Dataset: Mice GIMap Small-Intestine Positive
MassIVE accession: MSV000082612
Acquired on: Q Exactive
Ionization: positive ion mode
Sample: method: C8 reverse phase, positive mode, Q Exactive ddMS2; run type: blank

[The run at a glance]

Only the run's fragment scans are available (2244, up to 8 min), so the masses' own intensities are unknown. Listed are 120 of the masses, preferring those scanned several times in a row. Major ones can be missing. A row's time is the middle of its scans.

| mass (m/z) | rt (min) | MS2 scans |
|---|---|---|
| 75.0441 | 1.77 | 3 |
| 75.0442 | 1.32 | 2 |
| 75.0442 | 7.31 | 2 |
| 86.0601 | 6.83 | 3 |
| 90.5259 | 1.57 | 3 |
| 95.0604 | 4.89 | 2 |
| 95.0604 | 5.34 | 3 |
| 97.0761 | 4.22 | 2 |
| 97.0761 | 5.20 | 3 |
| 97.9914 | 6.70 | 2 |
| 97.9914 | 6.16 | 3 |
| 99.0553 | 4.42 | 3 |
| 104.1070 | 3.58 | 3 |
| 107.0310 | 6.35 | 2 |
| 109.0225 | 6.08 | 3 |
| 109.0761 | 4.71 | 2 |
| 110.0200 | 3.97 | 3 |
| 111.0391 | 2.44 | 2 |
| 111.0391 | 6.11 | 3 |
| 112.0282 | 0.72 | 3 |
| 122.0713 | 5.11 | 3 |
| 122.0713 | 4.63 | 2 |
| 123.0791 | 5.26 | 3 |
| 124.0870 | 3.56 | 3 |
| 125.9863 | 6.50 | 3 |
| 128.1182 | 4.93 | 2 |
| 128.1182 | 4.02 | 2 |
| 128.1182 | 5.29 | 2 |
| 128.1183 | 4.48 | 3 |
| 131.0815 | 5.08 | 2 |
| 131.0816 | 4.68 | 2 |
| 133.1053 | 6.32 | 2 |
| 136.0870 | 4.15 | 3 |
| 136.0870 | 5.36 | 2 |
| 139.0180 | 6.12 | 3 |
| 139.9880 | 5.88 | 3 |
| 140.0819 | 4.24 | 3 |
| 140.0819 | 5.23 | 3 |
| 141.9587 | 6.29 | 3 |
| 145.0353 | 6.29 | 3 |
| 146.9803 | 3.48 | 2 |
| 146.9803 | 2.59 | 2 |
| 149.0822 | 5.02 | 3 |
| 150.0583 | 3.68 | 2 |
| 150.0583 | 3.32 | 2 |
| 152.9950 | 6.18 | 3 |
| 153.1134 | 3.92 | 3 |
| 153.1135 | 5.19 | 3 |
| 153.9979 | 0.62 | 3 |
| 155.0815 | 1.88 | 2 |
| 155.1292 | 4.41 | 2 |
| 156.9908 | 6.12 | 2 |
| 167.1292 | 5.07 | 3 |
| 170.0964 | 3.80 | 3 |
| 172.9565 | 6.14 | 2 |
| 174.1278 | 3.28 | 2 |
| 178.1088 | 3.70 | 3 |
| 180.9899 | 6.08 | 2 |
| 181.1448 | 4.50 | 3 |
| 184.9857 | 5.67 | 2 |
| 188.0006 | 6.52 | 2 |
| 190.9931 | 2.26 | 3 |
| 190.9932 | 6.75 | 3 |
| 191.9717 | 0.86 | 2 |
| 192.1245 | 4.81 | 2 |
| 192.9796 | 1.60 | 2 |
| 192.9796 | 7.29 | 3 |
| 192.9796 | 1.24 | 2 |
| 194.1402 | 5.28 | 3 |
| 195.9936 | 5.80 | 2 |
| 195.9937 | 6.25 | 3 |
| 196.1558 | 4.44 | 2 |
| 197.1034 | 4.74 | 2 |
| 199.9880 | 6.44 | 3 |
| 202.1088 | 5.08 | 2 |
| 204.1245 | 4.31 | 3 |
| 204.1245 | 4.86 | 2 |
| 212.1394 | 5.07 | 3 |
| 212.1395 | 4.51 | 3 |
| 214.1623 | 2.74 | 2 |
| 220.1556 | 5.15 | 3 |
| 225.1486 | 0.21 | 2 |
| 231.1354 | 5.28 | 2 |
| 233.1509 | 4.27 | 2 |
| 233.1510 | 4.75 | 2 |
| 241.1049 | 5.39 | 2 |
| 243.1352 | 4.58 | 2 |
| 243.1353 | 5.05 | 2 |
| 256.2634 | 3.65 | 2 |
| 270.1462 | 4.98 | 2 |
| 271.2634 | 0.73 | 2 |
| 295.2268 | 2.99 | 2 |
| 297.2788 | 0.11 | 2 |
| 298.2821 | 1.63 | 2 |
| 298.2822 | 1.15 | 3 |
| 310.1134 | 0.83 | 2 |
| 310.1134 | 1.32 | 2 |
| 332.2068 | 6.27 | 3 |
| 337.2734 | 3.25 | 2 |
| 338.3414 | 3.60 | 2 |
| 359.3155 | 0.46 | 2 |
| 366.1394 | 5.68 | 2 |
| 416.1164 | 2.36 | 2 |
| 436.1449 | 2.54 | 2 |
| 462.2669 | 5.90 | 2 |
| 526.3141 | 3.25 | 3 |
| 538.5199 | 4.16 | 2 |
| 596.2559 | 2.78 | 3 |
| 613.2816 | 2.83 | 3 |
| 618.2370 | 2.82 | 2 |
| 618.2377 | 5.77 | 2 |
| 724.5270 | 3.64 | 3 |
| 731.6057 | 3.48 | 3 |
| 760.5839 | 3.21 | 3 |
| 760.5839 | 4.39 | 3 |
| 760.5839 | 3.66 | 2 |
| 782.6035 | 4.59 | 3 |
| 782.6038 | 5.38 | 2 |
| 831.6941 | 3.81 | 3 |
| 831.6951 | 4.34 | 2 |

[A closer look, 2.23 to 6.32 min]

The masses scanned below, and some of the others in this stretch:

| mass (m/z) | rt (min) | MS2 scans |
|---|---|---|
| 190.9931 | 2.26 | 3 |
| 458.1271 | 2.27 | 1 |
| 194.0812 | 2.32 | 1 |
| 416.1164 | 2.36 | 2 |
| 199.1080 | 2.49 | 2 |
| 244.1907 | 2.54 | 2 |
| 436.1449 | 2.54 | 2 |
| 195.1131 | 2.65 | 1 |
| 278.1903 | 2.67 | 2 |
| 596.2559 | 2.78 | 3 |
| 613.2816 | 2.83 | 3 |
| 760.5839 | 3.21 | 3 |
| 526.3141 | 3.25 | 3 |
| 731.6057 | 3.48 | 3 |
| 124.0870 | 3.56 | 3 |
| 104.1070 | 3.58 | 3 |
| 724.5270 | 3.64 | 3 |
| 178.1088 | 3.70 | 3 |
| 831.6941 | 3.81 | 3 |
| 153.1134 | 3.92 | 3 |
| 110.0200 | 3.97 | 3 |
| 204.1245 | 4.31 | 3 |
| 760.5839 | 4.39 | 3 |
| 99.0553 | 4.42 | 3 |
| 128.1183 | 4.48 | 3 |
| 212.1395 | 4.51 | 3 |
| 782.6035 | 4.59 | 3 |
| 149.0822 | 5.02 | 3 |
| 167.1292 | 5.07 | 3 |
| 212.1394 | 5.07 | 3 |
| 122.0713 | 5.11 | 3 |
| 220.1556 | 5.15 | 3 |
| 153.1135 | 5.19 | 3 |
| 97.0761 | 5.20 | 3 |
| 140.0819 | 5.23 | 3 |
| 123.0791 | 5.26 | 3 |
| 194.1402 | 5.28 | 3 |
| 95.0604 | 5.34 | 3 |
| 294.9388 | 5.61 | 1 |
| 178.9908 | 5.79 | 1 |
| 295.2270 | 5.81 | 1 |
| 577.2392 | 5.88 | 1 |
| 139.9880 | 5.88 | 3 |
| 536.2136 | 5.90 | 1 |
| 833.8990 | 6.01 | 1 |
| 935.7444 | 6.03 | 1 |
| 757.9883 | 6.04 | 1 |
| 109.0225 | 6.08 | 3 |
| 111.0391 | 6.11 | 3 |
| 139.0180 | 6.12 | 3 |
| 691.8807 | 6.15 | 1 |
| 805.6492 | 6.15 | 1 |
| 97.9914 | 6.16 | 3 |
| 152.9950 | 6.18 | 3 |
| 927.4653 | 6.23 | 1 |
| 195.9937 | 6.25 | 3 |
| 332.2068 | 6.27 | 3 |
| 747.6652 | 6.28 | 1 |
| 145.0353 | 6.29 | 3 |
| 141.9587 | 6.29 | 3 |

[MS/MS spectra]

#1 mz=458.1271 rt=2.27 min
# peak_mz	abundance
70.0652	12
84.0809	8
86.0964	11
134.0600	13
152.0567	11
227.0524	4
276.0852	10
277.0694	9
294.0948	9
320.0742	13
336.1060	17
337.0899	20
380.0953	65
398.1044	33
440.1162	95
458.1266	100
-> Ion C17H25NNaO12+, likely [M+Na]+ of C17H25NO12; structure open. Estimated probability 0.97.
Chance of each structure for C17H25NO12 [M+Na]+: CC(=O)NC1C(OC(C)=O)CC(O)(C(=O)O)OC1C(O)C(COC(C)=O)OC(C)=O: 0.11; CC(=O)NC1C(OC(C)=O)CC(O)(C(=O)O)OC1C(OC(C)=O)C(O)COC(C)=O: 0.07; CC(=O)NC1C(O)CC(O)(C(=O)O)OC1C(OC(C)=O)C(COC(C)=O)OC(C)=O: 0.06; other: 0.76

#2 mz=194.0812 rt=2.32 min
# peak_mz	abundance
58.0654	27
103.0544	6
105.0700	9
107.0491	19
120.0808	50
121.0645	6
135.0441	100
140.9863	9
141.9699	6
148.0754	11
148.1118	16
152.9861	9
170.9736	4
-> Ion C10H12NO3+, likely [M+H]+ of C10H11NO3; structure open. Estimated probability 0.93.
Chance of each structure for C10H11NO3 [M+H]+: N-Formyl-phenylalanine, O=CNC(Cc1ccccc1)C(=O)O: 0.21; Phenylacetylglycine, O=C(O)CNC(=O)Cc1ccccc1: 0.04; other: 0.75

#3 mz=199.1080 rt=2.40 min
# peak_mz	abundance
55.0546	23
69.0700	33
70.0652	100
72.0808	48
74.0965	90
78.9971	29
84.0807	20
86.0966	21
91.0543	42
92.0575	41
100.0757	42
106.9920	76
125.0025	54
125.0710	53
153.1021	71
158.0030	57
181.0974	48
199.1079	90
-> Ion formula C9H15N2O3+; adduct and structure open. Estimated probability 0.99.
Chance of each structure for C9H14N2O3 [M+H]+: O=C1NC(CCO)C(=O)N2CCCC12: 0.13; CN1C(=O)C2CCCN2C(=O)C1(C)O: 0.09; other: 0.78

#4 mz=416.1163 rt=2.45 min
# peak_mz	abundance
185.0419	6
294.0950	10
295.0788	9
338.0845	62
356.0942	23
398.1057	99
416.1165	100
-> Ion C15H23NNaO11+, likely [M+Na]+ of C15H23NO11; structure open. Estimated probability 0.95.
Chance of each structure for C15H23NO11 [M+Na]+: CC(=O)NC1C(O)CC(O)(C(=O)O)OC1C(O)C(COC(C)=O)OC(C)=O: 0.11; CC(=O)NC1C(O)CC(O)(C(=O)O)OC1C(OC(C)=O)C(O)COC(C)=O: 0.10; other: 0.79

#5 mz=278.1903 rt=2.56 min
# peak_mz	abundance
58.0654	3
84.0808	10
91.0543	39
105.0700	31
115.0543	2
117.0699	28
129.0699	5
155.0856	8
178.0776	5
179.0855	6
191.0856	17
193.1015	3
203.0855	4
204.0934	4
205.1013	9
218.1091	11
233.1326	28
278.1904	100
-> Level 2: Amitriptyline | C20H23N | [M+H]+ | CN(C)CCC=C1c2ccccc2CCc2ccccc21 No standard was run, so an isomer is possible.

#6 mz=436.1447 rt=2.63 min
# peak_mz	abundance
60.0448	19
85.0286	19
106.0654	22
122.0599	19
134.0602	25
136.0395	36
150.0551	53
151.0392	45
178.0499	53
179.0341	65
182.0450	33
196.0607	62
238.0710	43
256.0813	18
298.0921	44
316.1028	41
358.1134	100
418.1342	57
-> Ion formula C17H26NO12+; adduct and structure open. Estimated probability 1.00.

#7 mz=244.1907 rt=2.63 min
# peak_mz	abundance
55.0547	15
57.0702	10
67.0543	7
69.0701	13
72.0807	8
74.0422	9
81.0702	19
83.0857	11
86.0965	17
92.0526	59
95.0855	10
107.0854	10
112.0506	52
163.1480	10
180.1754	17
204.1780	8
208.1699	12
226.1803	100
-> Ion C13H26NO3+, likely [M+H]+ of C13H25NO3; structure open. Estimated probability 0.91.
Chance of each structure for C13H25NO3 [M+H]+: 13-amino-13-oxotridecanoic acid, NC(=O)CCCCCCCCCCCC(=O)O (in silico): 0.08; N-Undecanoylglycine, CCCCCCCCCCC(=O)NCC(=O)O: 0.04; other: 0.88

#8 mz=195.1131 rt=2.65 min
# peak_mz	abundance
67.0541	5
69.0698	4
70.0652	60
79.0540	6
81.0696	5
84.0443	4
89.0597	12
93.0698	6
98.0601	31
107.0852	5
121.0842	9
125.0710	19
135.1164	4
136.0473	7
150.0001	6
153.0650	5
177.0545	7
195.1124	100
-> Ion formula C10H15N2O2+; adduct and structure open. Estimated probability 0.98.

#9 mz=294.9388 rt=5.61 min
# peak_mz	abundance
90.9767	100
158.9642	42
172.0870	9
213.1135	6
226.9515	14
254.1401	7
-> Reads as salt cluster ion. Estimated probability 0.80.

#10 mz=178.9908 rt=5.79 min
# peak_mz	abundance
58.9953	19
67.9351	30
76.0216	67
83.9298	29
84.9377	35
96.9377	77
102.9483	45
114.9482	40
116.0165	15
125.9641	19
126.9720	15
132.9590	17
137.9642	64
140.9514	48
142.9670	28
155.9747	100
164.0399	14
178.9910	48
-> No formula scored well. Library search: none.

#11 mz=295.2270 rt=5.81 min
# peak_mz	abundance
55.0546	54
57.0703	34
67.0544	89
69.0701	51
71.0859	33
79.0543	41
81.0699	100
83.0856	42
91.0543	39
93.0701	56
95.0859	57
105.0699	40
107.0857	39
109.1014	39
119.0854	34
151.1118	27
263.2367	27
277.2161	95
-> Precursor loses H2O to 277.2161. Fragments with one fitting formula: 95.0859 C7H11+, 93.0701 C7H9+, 81.0699 C6H9+, 67.0544 C5H7+, 55.0546 C4H7+. No formula scored well. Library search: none.

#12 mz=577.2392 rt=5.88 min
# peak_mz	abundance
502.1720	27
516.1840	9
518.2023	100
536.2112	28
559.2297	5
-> Candidate ion formulas, none certain: C28H37N2O11+, score 0.75. The first would be C28H36N2O11 as [M+H]+. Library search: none.

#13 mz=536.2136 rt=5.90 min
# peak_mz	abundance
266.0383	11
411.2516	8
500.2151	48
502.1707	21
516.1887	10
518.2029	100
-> Precursor loses H2O to 518.2029. No formula scored well. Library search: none.

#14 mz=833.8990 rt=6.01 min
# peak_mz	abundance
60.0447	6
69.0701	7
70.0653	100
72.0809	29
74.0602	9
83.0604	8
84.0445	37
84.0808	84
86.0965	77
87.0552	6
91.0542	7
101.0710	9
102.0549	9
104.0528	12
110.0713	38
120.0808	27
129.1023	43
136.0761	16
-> Fragments with one fitting formula: 129.1023 C6H13N2O+, 110.0713 C5H8N3+, 86.0965 C5H12N+, 84.0808 C5H10N+, 70.0653 C4H8N+. No formula scored well. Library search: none.

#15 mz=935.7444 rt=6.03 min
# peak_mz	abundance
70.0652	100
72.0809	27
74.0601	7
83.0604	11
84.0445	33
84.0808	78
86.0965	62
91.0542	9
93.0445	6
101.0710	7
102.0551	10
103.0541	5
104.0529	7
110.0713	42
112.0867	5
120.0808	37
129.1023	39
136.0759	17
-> Fragments with one fitting formula: 129.1023 C6H13N2O+, 110.0713 C5H8N3+, 86.0965 C5H12N+, 84.0808 C5H10N+, 70.0652 C4H8N+. No formula scored well. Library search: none.

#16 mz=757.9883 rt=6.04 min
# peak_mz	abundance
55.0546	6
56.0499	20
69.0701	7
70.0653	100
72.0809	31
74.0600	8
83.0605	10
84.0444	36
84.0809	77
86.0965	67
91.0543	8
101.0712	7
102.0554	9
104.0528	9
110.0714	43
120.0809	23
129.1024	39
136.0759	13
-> Fragments with one fitting formula: 129.1024 C6H13N2O+, 110.0714 C5H8N3+, 86.0965 C5H12N+, 84.0809 C5H10N+, 70.0653 C4H8N+. No formula scored well. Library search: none.

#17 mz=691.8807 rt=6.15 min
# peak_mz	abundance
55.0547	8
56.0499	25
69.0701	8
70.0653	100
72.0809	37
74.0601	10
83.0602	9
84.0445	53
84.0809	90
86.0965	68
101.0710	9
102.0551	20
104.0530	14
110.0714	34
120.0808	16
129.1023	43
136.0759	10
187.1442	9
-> Fragments with one fitting formula: 129.1023 C6H13N2O+, 86.0965 C5H12N+, 84.0809 C5H10N+, 84.0445 C4H6NO+, 70.0653 C4H8N+. No formula scored well. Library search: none.

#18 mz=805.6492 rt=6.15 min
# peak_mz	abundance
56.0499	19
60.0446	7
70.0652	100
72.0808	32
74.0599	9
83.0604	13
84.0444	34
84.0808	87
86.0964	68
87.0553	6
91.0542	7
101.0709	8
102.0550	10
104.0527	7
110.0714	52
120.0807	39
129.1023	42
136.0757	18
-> Fragments with one fitting formula: 129.1023 C6H13N2O+, 110.0714 C5H8N3+, 86.0964 C5H12N+, 84.0808 C5H10N+, 70.0652 C4H8N+. No formula scored well. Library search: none.

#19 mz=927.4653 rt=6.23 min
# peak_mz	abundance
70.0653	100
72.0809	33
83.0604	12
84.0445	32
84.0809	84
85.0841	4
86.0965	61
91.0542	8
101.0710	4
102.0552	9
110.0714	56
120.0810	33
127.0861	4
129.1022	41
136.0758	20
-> Fragments with one fitting formula: 129.1022 C6H13N2O+, 110.0714 C5H8N3+, 86.0965 C5H12N+, 84.0809 C5H10N+, 70.0653 C4H8N+. No formula scored well. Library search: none.

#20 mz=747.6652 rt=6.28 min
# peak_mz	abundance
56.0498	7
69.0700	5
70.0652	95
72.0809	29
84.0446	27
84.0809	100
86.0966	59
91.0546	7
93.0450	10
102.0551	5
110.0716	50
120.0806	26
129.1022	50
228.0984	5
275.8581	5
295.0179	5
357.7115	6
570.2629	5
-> Fragments with one fitting formula: 129.1022 C6H13N2O+, 110.0716 C5H8N3+, 86.0966 C5H12N+, 84.0809 C5H10N+, 70.0652 C4H8N+. No formula scored well. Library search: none.

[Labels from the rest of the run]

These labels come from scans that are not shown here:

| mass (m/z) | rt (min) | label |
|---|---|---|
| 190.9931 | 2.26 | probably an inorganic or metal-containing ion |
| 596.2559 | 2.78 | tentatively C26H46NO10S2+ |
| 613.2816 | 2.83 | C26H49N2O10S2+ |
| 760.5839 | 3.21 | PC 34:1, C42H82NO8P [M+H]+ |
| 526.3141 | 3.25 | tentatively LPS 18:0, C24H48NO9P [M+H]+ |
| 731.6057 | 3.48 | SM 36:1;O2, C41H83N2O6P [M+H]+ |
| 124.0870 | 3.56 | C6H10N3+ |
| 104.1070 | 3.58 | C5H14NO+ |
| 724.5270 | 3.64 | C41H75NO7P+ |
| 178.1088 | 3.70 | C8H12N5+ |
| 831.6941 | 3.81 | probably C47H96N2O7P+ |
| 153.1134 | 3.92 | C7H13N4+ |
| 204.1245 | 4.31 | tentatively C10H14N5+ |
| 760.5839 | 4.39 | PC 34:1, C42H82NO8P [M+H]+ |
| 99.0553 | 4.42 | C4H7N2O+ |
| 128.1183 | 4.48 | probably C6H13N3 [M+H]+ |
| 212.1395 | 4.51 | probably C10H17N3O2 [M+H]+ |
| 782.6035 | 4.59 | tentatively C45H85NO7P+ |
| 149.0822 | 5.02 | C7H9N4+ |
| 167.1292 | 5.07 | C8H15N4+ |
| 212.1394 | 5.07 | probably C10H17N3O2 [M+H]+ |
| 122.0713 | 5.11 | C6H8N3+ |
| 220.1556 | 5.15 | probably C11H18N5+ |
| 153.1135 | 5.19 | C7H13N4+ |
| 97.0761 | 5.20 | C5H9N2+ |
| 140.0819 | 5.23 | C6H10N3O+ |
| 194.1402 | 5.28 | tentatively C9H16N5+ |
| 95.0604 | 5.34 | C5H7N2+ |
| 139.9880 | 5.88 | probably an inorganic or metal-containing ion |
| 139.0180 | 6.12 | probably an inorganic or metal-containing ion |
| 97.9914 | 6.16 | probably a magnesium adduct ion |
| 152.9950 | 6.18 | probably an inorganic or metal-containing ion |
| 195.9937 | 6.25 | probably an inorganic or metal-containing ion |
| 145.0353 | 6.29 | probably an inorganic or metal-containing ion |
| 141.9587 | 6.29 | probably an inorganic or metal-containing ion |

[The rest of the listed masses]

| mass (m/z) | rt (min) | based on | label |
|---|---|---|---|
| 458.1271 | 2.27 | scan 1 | probably C17H25NO12 [M+Na]+ |
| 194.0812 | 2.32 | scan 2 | probably C10H11NO3 [M+H]+ |
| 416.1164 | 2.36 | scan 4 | probably C15H23NO11 [M+Na]+ |
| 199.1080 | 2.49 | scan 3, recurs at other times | C9H15N2O3+ (perhaps background, or a peak's tail) |
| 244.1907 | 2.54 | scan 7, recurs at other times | probably C13H25NO3 [M+H]+ (perhaps background, or a peak's tail) |
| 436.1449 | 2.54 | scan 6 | C17H26NO12+ |
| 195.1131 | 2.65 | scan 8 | C10H15N2O2+ |
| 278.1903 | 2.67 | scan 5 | putatively Amitriptyline, C20H23N [M+H]+ |
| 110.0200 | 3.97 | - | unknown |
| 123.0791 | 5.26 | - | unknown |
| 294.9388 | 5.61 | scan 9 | probably a salt cluster ion |
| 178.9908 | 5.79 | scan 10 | unknown |
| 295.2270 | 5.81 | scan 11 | unknown |
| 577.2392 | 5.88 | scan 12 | unknown |
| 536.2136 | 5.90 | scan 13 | unknown |
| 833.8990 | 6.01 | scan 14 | unknown |
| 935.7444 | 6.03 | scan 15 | unknown |
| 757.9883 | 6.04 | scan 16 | unknown |
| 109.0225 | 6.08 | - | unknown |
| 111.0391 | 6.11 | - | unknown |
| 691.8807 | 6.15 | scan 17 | unknown |
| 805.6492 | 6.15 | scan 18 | unknown |
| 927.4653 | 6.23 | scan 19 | unknown |
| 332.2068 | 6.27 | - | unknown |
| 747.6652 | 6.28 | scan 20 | unknown |